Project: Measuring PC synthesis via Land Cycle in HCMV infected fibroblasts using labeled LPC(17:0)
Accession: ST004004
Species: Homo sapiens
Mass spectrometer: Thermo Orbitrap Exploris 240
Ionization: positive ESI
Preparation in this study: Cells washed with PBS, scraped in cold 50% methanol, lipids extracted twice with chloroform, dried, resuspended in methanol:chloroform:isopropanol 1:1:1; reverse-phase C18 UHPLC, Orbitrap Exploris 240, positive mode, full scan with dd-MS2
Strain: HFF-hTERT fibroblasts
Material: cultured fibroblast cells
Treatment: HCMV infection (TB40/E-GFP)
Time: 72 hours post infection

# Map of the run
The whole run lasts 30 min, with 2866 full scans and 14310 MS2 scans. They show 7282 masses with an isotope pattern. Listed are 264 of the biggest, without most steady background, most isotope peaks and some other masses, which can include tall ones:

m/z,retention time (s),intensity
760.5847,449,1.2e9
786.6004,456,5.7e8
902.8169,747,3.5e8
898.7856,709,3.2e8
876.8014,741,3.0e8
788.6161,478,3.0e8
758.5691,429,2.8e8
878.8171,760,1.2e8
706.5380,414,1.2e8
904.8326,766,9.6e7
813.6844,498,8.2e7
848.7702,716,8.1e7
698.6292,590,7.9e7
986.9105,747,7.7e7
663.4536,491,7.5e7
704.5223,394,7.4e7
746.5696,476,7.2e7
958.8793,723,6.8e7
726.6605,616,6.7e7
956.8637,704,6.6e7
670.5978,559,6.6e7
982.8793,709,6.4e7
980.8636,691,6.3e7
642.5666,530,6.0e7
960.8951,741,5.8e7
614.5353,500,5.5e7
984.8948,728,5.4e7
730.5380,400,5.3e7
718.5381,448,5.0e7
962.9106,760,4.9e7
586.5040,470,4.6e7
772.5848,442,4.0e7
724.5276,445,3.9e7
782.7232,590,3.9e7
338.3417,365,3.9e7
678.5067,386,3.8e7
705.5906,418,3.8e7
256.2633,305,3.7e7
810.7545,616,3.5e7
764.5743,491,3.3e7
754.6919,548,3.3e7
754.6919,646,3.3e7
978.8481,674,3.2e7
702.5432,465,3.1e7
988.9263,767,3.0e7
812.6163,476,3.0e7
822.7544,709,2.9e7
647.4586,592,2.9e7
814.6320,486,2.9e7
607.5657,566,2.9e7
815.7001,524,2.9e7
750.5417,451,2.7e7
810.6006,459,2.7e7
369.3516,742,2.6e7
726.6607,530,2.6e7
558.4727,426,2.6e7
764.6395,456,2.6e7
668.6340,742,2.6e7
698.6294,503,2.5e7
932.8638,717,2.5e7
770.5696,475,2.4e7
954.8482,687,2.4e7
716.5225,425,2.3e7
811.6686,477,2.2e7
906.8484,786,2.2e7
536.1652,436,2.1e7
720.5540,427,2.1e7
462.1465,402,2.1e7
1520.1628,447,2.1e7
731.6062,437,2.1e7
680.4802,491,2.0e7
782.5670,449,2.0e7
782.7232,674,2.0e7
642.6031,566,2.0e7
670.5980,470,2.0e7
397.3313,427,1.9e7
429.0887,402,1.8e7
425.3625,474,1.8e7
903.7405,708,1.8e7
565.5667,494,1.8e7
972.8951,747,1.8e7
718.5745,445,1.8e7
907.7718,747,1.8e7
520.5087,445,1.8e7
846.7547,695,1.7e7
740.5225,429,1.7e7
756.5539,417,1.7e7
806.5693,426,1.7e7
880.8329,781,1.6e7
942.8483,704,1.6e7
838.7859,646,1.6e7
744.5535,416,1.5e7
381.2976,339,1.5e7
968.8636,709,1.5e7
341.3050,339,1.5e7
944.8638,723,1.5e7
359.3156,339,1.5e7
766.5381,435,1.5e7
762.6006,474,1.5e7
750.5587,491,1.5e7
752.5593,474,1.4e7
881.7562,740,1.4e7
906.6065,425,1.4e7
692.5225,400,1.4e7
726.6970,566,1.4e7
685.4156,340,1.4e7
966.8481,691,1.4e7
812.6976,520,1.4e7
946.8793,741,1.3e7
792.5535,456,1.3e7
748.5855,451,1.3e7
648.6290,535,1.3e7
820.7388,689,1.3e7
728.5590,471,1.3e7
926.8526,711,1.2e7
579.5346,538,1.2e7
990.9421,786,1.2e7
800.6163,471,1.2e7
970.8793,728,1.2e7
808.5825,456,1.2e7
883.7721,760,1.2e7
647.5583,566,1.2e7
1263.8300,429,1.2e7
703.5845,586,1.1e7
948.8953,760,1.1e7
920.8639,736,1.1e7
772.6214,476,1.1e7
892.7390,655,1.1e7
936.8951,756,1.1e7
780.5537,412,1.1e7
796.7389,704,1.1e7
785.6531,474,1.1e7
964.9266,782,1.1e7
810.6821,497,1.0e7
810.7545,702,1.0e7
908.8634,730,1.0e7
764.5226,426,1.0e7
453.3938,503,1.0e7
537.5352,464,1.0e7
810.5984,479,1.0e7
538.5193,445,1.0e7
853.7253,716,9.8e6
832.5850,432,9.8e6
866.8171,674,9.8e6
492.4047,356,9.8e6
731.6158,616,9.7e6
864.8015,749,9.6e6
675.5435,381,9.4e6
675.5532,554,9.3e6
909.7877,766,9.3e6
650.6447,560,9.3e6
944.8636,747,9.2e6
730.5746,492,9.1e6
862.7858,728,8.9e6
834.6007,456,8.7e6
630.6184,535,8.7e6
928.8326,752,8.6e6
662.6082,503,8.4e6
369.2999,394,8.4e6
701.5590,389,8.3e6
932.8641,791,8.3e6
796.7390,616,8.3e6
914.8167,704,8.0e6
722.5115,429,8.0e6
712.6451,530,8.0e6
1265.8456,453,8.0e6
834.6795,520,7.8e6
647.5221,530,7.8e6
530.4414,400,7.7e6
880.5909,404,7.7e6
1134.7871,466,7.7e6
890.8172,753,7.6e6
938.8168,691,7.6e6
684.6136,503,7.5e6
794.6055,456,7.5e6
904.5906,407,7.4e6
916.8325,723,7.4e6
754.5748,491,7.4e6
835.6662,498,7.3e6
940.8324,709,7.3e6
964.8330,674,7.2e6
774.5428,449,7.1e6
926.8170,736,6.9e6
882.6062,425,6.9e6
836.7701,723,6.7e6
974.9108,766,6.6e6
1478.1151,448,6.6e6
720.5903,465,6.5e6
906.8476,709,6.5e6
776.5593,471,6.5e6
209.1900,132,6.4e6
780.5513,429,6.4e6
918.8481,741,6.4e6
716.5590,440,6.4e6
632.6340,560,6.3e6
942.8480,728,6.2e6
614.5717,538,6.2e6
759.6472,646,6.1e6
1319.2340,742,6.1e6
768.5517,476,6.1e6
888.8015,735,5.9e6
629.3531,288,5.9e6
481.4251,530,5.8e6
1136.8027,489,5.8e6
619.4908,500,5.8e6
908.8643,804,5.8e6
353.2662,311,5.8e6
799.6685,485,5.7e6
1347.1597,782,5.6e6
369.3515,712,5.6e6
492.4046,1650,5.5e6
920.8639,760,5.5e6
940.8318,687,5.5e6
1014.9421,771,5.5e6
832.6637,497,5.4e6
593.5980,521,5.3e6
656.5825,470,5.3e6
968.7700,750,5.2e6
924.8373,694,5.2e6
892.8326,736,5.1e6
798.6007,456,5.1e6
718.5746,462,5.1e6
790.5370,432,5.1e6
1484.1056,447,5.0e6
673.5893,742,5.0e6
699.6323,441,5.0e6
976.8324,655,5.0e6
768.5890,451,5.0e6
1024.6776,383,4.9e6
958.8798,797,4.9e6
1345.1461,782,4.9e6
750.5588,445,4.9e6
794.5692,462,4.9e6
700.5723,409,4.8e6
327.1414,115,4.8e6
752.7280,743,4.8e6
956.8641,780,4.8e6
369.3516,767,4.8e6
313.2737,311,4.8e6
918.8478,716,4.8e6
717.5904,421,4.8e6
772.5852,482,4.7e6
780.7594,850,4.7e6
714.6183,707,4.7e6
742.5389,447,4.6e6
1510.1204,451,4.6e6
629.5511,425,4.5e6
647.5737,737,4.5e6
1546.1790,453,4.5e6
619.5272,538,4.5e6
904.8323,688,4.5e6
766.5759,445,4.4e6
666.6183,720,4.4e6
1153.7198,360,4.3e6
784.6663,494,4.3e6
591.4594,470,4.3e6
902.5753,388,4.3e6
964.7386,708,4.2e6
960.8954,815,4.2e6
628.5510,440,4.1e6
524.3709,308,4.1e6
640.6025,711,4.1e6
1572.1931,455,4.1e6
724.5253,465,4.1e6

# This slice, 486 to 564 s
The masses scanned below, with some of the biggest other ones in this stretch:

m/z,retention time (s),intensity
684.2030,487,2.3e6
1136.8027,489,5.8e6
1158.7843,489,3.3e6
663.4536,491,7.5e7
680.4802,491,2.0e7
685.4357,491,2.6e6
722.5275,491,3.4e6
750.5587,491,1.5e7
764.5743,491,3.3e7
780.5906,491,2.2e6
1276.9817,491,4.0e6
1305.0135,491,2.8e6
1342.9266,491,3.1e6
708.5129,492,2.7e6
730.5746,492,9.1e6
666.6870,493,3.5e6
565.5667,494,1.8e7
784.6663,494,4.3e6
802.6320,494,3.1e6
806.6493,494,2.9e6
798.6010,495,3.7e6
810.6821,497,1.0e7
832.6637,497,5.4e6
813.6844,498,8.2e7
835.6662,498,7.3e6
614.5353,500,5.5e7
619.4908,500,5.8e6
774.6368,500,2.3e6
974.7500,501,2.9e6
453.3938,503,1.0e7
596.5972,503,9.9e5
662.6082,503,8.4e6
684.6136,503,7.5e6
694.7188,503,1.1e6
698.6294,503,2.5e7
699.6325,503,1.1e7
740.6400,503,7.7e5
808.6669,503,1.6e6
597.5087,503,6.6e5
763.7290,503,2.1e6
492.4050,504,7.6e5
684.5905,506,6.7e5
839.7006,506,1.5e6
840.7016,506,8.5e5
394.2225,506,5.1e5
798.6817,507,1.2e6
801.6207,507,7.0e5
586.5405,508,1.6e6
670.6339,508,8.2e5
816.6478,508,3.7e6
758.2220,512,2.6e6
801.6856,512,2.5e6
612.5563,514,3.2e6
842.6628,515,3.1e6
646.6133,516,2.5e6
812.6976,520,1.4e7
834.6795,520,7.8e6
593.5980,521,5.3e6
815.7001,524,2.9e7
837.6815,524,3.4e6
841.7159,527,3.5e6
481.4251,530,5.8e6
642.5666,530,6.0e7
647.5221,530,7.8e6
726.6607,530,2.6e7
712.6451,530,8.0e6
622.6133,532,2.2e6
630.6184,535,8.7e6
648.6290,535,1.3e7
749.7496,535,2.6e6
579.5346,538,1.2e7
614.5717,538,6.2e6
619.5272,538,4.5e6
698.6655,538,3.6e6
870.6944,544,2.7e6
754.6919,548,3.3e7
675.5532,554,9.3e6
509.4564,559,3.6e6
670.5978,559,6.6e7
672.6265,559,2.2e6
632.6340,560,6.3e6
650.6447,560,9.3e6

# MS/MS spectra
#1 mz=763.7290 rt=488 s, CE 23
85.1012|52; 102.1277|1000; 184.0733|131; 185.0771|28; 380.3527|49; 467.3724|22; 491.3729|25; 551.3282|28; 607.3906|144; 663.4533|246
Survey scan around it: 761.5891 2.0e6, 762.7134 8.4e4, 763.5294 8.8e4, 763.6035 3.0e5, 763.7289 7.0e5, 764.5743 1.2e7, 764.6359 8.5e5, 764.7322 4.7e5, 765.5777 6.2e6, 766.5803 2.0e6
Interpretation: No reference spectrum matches. No formula scored well.

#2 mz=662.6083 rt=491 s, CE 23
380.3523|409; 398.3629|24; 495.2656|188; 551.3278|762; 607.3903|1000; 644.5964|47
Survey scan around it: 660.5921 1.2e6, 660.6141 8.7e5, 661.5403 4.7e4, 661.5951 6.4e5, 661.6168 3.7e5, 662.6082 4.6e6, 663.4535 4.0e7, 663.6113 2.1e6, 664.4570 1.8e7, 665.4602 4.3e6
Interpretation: Ion formula C42H80NO4+; adduct and structure open. Much of the strong signal is not assigned to this ion.

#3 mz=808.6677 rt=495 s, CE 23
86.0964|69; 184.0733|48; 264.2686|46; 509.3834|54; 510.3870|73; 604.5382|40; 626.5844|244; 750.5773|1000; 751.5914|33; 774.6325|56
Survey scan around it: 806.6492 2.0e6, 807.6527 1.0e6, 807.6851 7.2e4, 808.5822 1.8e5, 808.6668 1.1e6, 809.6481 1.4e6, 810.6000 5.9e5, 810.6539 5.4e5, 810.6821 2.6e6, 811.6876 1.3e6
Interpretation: Ion formula probably C48H90NO8+. A better scan would help confirm this. Much of the strong signal is not assigned to this ion.

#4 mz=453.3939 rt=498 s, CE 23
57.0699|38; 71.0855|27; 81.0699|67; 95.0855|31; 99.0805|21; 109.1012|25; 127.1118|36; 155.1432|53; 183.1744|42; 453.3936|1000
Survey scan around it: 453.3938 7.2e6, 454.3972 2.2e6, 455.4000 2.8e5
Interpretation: Ion formula C28H53O4+; adduct and structure open.
Assigned peaks: 453.3936: C28H53O4+ (precursor); 183.1744: C12H23O+; 155.1432: C10H19O+; 127.1118: C8H15O+; 109.1012: C8H13+; 99.0805: C6H11O+; 95.0855: C7H11+; 81.0699: C6H9+; 71.0855: C5H11+; 57.0699: C4H9+

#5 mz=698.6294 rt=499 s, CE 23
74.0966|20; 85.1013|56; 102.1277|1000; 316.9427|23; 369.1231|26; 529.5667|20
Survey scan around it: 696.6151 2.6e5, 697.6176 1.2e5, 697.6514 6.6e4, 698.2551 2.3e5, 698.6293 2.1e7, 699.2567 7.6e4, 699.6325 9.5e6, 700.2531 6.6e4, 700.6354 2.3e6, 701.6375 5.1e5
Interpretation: Ion formula probably C42H84NO6+. A better scan would help confirm this.
Assigned peaks: 102.1277: C6H16N+; 85.1013: C6H13+

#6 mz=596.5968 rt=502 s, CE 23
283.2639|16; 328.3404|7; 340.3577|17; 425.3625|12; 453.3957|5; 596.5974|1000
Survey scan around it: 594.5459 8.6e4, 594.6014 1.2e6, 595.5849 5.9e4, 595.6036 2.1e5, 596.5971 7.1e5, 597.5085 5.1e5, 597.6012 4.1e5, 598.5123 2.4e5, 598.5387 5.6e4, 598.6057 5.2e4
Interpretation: Ion formula probably C38H78NO3+.
Assigned peaks: 596.5974: C38H78NO3+ (precursor); 340.3577: C22H46NO+; 283.2639: C18H35O2+

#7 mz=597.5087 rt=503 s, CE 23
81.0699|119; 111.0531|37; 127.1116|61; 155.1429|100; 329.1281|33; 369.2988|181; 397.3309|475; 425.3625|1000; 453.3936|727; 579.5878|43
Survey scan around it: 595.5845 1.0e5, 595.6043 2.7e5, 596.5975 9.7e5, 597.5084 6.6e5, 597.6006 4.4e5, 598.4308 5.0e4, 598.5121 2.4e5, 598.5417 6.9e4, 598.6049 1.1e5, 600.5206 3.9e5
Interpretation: C36H69O6+; most likely C36H68O6 as [M+H]+. No structure assigned. Class: Glycerolipids.
Assigned peaks: 453.3936: C28H53O4+; 425.3625: C26H49O4+; 397.3309: C24H45O4+; 369.2988: C22H41O4+; 155.1429: C10H19O+; 127.1116: C8H15O+; 81.0699: C6H9+

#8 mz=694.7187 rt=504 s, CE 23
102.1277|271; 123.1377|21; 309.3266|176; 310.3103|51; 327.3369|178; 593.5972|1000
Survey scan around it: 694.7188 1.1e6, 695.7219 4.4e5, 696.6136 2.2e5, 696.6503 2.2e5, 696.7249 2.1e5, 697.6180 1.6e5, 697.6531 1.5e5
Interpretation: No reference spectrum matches. Tentative formulas, best first: C44H92N3O2+, score 0.89. Assuming C44H92N3O2+: assigned product ions: 593.5972 C38H77N2O2+, 327.3369 C20H43N2O+, 310.3103 C20H40NO+, 309.3266 C20H41N2+, 102.1277 C6H16N+.

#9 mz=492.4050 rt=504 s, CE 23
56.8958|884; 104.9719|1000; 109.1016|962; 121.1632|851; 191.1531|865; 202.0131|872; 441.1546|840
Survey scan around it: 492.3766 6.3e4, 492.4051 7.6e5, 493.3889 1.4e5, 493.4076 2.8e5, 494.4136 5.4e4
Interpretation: Ion formula probably C30H54NO4+. A better scan would help confirm this.

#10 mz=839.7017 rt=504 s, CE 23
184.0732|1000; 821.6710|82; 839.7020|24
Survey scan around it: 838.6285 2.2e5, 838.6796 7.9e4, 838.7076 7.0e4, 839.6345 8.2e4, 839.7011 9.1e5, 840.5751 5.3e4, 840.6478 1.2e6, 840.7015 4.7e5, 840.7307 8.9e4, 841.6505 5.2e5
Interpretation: C49H96N2O6P+; most likely C49H95N2O6P as [M+H]+. No structure assigned.
Assigned peaks: 839.7020: C49H96N2O6P+ (precursor); 184.0732: C5H15NO4P+

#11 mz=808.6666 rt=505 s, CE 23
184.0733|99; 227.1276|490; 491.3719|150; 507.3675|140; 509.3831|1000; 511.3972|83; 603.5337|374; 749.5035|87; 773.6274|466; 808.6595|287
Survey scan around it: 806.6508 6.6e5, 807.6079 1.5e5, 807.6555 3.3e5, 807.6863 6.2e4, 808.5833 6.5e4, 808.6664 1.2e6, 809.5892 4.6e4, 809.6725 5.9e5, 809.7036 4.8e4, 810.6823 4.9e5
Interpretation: Ion formula probably C48H90NO8+.
Assigned peaks: 808.6595: C48H90NO8+ (precursor); 773.6274: C48H85O7+ loss of H2O + NH3; 603.5337: C39H71O4+; 509.3831: C30H53O6+; 507.3675: C30H51O6+; 491.3719: C30H51O5+; 227.1276: C12H19O4+

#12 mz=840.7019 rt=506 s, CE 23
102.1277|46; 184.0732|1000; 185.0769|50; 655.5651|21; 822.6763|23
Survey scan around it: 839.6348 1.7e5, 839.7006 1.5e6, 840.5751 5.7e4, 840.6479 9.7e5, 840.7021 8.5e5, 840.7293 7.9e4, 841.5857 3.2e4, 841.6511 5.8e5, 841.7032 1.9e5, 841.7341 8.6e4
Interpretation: Likely the lipid SM 44:3;O2 (C49H95N2O6P, [M+H]+). What was isolated is the M+1 isotope of that ion. The spectrum may be mixed.

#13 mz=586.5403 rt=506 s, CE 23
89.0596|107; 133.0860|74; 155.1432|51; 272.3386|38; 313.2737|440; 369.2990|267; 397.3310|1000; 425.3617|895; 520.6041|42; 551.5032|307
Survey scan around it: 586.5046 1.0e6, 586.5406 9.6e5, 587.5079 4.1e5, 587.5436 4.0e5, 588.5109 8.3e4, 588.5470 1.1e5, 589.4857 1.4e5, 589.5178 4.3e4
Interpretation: Ion formula C35H72NO5+; adduct and structure open. Much of the strong signal is not assigned to this ion. The spectrum may be mixed.

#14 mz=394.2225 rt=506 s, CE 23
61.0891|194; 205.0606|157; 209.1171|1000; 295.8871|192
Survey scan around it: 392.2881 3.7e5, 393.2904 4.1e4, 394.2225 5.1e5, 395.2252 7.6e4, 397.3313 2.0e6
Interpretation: Ion formula probably C21H32NO6+. A better scan would help confirm this.
Assigned peaks: 209.1171: C12H17O3+

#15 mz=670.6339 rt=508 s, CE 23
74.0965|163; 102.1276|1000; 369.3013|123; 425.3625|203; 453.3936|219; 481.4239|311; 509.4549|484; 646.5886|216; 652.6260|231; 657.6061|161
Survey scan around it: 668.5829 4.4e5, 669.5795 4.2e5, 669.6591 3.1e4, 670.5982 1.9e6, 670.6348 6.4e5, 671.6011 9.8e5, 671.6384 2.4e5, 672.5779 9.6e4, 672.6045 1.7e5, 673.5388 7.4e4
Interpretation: Ion formula C41H84NO5+; adduct and structure open. A better scan would help confirm this. Much of the strong signal is not assigned to this ion. The spectrum may be mixed.

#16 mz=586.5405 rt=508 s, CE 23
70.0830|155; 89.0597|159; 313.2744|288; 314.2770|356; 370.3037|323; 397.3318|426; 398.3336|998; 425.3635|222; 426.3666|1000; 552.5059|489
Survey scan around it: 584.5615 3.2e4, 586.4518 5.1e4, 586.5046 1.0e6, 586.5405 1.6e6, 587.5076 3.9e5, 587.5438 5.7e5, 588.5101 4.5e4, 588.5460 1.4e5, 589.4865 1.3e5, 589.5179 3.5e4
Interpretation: Ion formula probably C35H72NO5+. Much of the strong signal is not assigned to this ion.

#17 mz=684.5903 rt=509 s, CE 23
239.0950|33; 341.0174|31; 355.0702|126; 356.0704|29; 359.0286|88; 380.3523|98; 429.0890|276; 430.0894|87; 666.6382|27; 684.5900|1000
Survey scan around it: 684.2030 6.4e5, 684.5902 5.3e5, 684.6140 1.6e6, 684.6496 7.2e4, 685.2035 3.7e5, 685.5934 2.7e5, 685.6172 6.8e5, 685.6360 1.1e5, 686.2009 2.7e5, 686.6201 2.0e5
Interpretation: Ion formula C42H79NNaO4+; adduct and structure open. Another ion of the same compound would help confirm this. The spectrum may be mixed.

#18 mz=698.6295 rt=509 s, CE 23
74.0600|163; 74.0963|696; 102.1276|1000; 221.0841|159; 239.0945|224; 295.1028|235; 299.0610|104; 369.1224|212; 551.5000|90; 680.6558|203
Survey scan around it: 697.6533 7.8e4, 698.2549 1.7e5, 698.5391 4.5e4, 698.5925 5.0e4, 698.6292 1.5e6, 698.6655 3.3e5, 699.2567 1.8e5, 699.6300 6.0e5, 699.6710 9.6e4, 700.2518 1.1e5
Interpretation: Ion formula probably C42H84NO6+. A better scan would help confirm this.
Assigned peaks: 102.1276: C6H16N+; 74.0963: C4H12N+; 74.0600: C3H8NO+

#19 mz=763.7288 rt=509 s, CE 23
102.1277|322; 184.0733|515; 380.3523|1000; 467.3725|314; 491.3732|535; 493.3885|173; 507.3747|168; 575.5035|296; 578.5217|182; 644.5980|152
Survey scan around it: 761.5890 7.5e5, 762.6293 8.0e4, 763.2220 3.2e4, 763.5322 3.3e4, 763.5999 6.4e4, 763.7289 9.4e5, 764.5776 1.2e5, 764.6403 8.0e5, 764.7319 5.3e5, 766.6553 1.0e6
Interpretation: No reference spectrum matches. No formula scored well.

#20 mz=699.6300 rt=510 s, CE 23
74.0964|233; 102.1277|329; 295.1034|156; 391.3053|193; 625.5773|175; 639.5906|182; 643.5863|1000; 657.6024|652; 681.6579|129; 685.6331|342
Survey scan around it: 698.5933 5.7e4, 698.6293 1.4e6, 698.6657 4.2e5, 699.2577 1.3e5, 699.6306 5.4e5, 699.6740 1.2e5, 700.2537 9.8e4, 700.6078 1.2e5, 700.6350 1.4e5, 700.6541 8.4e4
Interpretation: Ion formula probably C42H84NO6+. What was isolated is the M+1 isotope of that ion.

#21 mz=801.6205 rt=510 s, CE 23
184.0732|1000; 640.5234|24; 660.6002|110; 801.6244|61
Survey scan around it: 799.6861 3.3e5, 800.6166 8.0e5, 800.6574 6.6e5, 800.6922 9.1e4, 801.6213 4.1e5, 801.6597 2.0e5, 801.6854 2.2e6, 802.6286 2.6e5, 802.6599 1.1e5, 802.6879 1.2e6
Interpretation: Ion formula C45H87NO8P+; adduct and structure open. What was isolated is the M+1 isotope of that ion. The spectrum may be mixed.

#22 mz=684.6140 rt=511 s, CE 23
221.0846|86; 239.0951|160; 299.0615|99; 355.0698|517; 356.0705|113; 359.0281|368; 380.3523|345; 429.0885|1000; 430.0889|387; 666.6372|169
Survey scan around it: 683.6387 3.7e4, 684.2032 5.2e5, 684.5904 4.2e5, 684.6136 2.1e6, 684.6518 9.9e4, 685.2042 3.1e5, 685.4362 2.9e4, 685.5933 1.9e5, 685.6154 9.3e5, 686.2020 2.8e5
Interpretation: Likely siloxane background ion.

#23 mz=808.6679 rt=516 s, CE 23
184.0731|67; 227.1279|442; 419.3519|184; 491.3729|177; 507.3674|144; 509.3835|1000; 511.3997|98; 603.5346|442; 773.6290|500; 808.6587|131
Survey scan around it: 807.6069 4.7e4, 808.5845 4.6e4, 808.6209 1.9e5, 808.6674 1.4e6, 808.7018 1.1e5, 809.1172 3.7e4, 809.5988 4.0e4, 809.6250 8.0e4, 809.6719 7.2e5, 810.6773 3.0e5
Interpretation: Ion formula probably C48H90NO8+.
Assigned peaks: 808.6587: C48H90NO8+ (precursor); 773.6290: C48H85O7+ loss of H2O + NH3; 603.5346: C39H71O4+; 511.3997: C30H55O6+; 509.3835: C30H53O6+; 507.3674: C30H51O6+; 491.3729: C30H51O5+; 419.3519: C27H47O3+; 227.1279: C12H19O4+

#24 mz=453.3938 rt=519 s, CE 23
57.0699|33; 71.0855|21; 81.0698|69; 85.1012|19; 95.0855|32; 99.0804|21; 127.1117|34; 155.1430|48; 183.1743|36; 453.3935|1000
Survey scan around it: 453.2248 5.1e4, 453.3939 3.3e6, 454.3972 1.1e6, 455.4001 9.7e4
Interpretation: Ion formula C28H53O4+; adduct and structure open. Possibly formed in the source.
Assigned peaks: 453.3935: C28H53O4+ (precursor); 183.1743: C12H23O+; 155.1430: C10H19O+; 127.1117: C8H15O+; 99.0804: C6H11O+; 95.0855: C7H11+; 85.1012: C6H13+; 81.0698: C6H9+; 71.0855: C5H11+; 57.0699: C4H9+

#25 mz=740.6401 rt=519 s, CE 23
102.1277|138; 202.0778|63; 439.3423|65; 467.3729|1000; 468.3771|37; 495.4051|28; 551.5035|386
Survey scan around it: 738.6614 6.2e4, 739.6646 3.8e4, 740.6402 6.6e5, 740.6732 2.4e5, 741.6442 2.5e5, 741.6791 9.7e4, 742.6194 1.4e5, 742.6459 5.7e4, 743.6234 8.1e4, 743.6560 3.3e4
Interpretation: Ion formula C44H86NO7+; adduct and structure open. Class: Glycerolipids.
Assigned peaks: 551.5035: C35H67O4+; 467.3729: C28H51O5+; 439.3423: C26H47O5+

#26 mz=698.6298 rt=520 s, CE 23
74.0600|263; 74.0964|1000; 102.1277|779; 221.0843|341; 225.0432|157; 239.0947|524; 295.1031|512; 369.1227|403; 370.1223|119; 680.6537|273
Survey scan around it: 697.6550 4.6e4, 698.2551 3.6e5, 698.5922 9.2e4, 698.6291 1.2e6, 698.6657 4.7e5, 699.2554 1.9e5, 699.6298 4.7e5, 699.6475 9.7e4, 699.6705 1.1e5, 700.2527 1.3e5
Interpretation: Ion formula probably C42H84NO6+. A better scan would help confirm this.

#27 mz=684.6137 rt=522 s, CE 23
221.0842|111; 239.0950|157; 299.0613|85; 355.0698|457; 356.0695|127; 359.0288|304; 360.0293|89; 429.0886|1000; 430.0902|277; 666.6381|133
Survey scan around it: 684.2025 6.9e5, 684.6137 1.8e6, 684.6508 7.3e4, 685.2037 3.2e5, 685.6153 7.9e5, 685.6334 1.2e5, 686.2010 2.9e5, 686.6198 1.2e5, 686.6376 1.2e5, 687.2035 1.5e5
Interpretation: Likely siloxane background ion.

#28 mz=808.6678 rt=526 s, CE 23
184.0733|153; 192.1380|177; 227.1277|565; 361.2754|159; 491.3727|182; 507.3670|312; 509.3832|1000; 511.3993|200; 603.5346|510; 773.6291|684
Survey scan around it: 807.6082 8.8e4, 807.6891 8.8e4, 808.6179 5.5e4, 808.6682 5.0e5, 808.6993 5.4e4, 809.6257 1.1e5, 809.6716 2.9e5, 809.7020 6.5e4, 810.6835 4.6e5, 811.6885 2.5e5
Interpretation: Ion formula probably C48H90NO8+.
Assigned peaks: 773.6291: C48H85O7+ loss of H2O + NH3; 603.5346: C39H71O4+; 511.3993: C30H55O6+; 509.3832: C30H53O6+; 507.3670: C30H51O6+; 491.3727: C30H51O5+; 361.2754: C26H35N+•; 227.1277: C12H19O4+; 192.1380: C12H18NO+

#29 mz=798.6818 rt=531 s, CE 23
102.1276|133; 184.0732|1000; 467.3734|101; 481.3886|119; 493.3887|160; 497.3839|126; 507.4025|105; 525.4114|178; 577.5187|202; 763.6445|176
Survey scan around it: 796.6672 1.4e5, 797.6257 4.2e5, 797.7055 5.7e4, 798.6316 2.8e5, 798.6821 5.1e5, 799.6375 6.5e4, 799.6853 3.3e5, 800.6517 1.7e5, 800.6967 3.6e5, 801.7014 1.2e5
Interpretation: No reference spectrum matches. No formula scored well. Losses from the precursor: H2O + NH3 to 763.6445.

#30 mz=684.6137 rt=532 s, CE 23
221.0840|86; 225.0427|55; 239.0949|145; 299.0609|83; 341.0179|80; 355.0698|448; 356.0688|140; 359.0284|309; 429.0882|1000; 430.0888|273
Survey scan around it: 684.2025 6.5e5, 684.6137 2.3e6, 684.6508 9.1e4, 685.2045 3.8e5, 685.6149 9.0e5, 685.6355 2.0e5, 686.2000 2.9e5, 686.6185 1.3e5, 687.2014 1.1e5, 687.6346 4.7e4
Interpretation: Likely siloxane background ion.

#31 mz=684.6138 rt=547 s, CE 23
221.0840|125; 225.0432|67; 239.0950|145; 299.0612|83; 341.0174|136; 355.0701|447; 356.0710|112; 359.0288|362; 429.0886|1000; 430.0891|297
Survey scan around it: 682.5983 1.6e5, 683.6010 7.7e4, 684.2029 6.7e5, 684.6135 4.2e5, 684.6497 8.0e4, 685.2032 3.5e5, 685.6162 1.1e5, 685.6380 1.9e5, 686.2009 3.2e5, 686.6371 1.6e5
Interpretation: Likely siloxane background ion. The spectrum may be mixed.

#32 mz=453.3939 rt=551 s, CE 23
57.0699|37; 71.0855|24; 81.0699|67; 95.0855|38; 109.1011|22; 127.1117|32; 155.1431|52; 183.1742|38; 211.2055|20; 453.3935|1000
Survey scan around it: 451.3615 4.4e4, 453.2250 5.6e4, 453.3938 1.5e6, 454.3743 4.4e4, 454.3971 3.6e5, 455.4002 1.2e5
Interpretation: Ion formula C28H53O4+; adduct and structure open. Possibly formed in the source.
Assigned peaks: 453.3935: C28H53O4+ (precursor); 211.2055: C14H27O+; 183.1742: C12H23O+; 155.1431: C10H19O+; 127.1117: C8H15O+; 109.1011: C8H13+; 95.0855: C7H11+; 81.0699: C6H9+; 71.0855: C5H11+; 57.0699: C4H9+

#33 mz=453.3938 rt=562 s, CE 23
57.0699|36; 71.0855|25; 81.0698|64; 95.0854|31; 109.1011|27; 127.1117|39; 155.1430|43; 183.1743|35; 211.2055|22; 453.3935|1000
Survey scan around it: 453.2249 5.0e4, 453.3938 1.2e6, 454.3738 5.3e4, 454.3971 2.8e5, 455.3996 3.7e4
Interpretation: Ion formula C28H53O4+; adduct and structure open. Possibly formed in the source.
Assigned peaks: 453.3935: C28H53O4+ (precursor); 211.2055: C14H27O+; 183.1743: C12H23O+; 155.1430: C10H19O+; 127.1117: C8H15O+; 109.1011: C8H13+; 95.0854: C7H11+; 81.0698: C6H9+; 71.0855: C5H11+; 57.0699: C4H9+

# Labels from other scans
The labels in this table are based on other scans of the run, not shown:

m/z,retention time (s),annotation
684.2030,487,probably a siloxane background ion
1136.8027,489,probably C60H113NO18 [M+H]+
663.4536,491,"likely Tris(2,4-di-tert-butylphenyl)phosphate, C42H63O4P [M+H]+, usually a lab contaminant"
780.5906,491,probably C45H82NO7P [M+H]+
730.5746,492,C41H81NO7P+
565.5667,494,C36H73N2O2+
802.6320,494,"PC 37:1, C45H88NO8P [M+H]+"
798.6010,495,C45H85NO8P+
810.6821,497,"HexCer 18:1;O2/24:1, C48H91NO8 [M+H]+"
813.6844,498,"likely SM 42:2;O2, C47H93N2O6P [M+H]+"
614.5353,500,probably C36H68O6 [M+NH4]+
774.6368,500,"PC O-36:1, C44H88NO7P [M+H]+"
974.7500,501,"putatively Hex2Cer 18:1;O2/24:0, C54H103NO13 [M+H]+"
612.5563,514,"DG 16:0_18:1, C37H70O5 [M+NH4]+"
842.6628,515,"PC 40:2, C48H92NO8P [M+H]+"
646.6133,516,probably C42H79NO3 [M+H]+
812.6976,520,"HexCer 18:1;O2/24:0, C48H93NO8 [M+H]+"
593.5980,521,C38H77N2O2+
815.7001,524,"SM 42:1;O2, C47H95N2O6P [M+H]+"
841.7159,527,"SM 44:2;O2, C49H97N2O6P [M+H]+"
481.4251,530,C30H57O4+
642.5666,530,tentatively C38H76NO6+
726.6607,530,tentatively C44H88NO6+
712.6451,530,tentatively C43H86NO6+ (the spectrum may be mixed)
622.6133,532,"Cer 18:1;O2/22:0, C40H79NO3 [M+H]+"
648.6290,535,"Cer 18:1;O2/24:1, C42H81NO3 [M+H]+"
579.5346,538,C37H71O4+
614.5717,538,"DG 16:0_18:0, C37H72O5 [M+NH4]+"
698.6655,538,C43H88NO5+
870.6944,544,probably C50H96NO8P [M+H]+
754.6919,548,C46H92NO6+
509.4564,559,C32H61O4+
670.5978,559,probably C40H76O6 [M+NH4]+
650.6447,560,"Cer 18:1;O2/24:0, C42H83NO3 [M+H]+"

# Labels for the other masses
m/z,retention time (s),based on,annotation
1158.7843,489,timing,probably [M+Na]+ of the molecule that gives 1136.8027 (C60H113NO18)
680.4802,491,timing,"probably [M+NH4]+ of the molecule that gives 663.4536 (likely Tris(2,4-di-tert-butylphenyl)phosphate), usually a lab contaminant"
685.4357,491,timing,"probably [M+Na]+ of the molecule that gives 663.4536 (likely Tris(2,4-di-tert-butylphenyl)phosphate), usually a lab contaminant"
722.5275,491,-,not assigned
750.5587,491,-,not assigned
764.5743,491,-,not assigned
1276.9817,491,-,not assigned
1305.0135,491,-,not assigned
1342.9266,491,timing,"probably [2M+NH4]+ of the molecule that gives 663.4536 (likely Tris(2,4-di-tert-butylphenyl)phosphate), usually a lab contaminant"
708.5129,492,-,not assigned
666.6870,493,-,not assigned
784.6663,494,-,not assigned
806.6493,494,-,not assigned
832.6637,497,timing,probably [M+Na]+ of the molecule that gives 810.6821 (HexCer 18:1;O2/24:1)
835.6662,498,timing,probably [M+Na]+ of the molecule that gives 813.6844 (likely SM 42:2;O2)
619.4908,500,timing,probably [M+Na]+ of the molecule that gives 614.5353 (C36H68O6)
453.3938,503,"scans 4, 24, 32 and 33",C28H53O4+
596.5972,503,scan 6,tentatively C38H78NO3+
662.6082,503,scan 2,probably C42H80NO4+ (the spectrum may be mixed)
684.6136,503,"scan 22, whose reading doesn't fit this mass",not assigned
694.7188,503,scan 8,not assigned
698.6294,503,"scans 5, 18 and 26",tentatively C42H84NO6+
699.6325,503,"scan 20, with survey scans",probably an isotope peak of 698.6294
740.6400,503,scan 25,C44H86NO7+
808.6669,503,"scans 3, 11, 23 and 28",tentatively C48H90NO8+ (the spectrum may be mixed)
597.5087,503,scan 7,probably C36H68O6 [M+H]+
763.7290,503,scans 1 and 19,not assigned
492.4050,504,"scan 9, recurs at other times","tentatively C30H54NO4+ (perhaps background, or a peak's tail)"
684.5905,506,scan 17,probably C42H79NNaO4+ (the spectrum may be mixed)
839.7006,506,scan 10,probably C49H95N2O6P [M+H]+
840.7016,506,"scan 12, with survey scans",probably an isotope peak of 839.7006
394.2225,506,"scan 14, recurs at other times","tentatively C21H32NO6+ (perhaps background, or a peak's tail)"
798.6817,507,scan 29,not assigned
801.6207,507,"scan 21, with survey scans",probably an isotope peak of 800.6165
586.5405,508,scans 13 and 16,probably C35H72NO5+ (the spectrum may be mixed)
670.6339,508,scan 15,probably C41H84NO5+ (the spectrum may be mixed)
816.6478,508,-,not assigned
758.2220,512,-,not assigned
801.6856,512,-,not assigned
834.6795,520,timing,probably [M+Na]+ of the molecule that gives 812.6976 (HexCer 18:1;O2/24:0)
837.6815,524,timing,probably [M+Na]+ of the molecule that gives 815.7001 (SM 42:1;O2)
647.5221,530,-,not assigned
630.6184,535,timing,probably [M+H-H2O]+ of the molecule that gives 648.6290 (Cer 18:1;O2/24:1)
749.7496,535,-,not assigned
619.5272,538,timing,probably [M+Na]+ of the molecule that gives 614.5717 (DG 16:0_18:0)
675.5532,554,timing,probably [M+Na]+ of the molecule that gives 670.5978 (C40H76O6)
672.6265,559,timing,probably [M+Na]+ of the molecule that gives 650.6447 (Cer 18:1;O2/24:0)
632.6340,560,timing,probably [M+H-H2O]+ of the molecule that gives 650.6447 (Cer 18:1;O2/24:0)

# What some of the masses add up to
- At 489 s, 2 masses probably come from one molecule, C60H113NO18: 1136.8027 [M+H]+ and 1158.7843 [M+Na]+.
- At 491 s, 4 masses probably come from one molecule, likely Tris(2,4-di-tert-butylphenyl)phosphate (C42H63O4P), usually a lab contaminant: 663.4536 [M+H]+, 685.4357 [M+Na]+, 680.4802 [M+NH4]+ and 1342.9266 [2M+NH4]+.
- At 497 s, 2 masses probably come from one molecule, HexCer 18:1;O2/24:1 (C48H91NO8): 810.6821 [M+H]+ and 832.6637 [M+Na]+.
- At 498 s, 2 masses probably come from one molecule, likely SM 42:2;O2 (C47H93N2O6P): 813.6844 [M+H]+ and 835.6662 [M+Na]+.
- At 500 s, 2 masses probably come from one molecule, C36H68O6: 614.5353 [M+NH4]+ and 619.4908 [M+Na]+.
- At 520 s, 2 masses probably come from one molecule, HexCer 18:1;O2/24:0 (C48H93NO8): 812.6976 [M+H]+ and 834.6795 [M+Na]+.
- At 524 s, 2 masses probably come from one molecule, SM 42:1;O2 (C47H95N2O6P): 815.7001 [M+H]+ and 837.6815 [M+Na]+.
- At 535 s, 2 masses probably come from one molecule, Cer 18:1;O2/24:1 (C42H81NO3): 648.6290 [M+H]+ and 630.6184 [M+H-H2O]+.
- At 538 s, 2 masses probably come from one molecule, DG 16:0_18:0 (C37H72O5): 614.5717 [M+NH4]+ and 619.5272 [M+Na]+.
- At 559 s, 2 masses probably come from one molecule, C40H76O6: 670.5978 [M+NH4]+ and 675.5532 [M+Na]+.
- At 560 s, 3 masses probably come from one molecule, Cer 18:1;O2/24:0 (C42H83NO3): 650.6447 [M+H]+, 672.6265 [M+Na]+ and 632.6340 [M+H-H2O]+.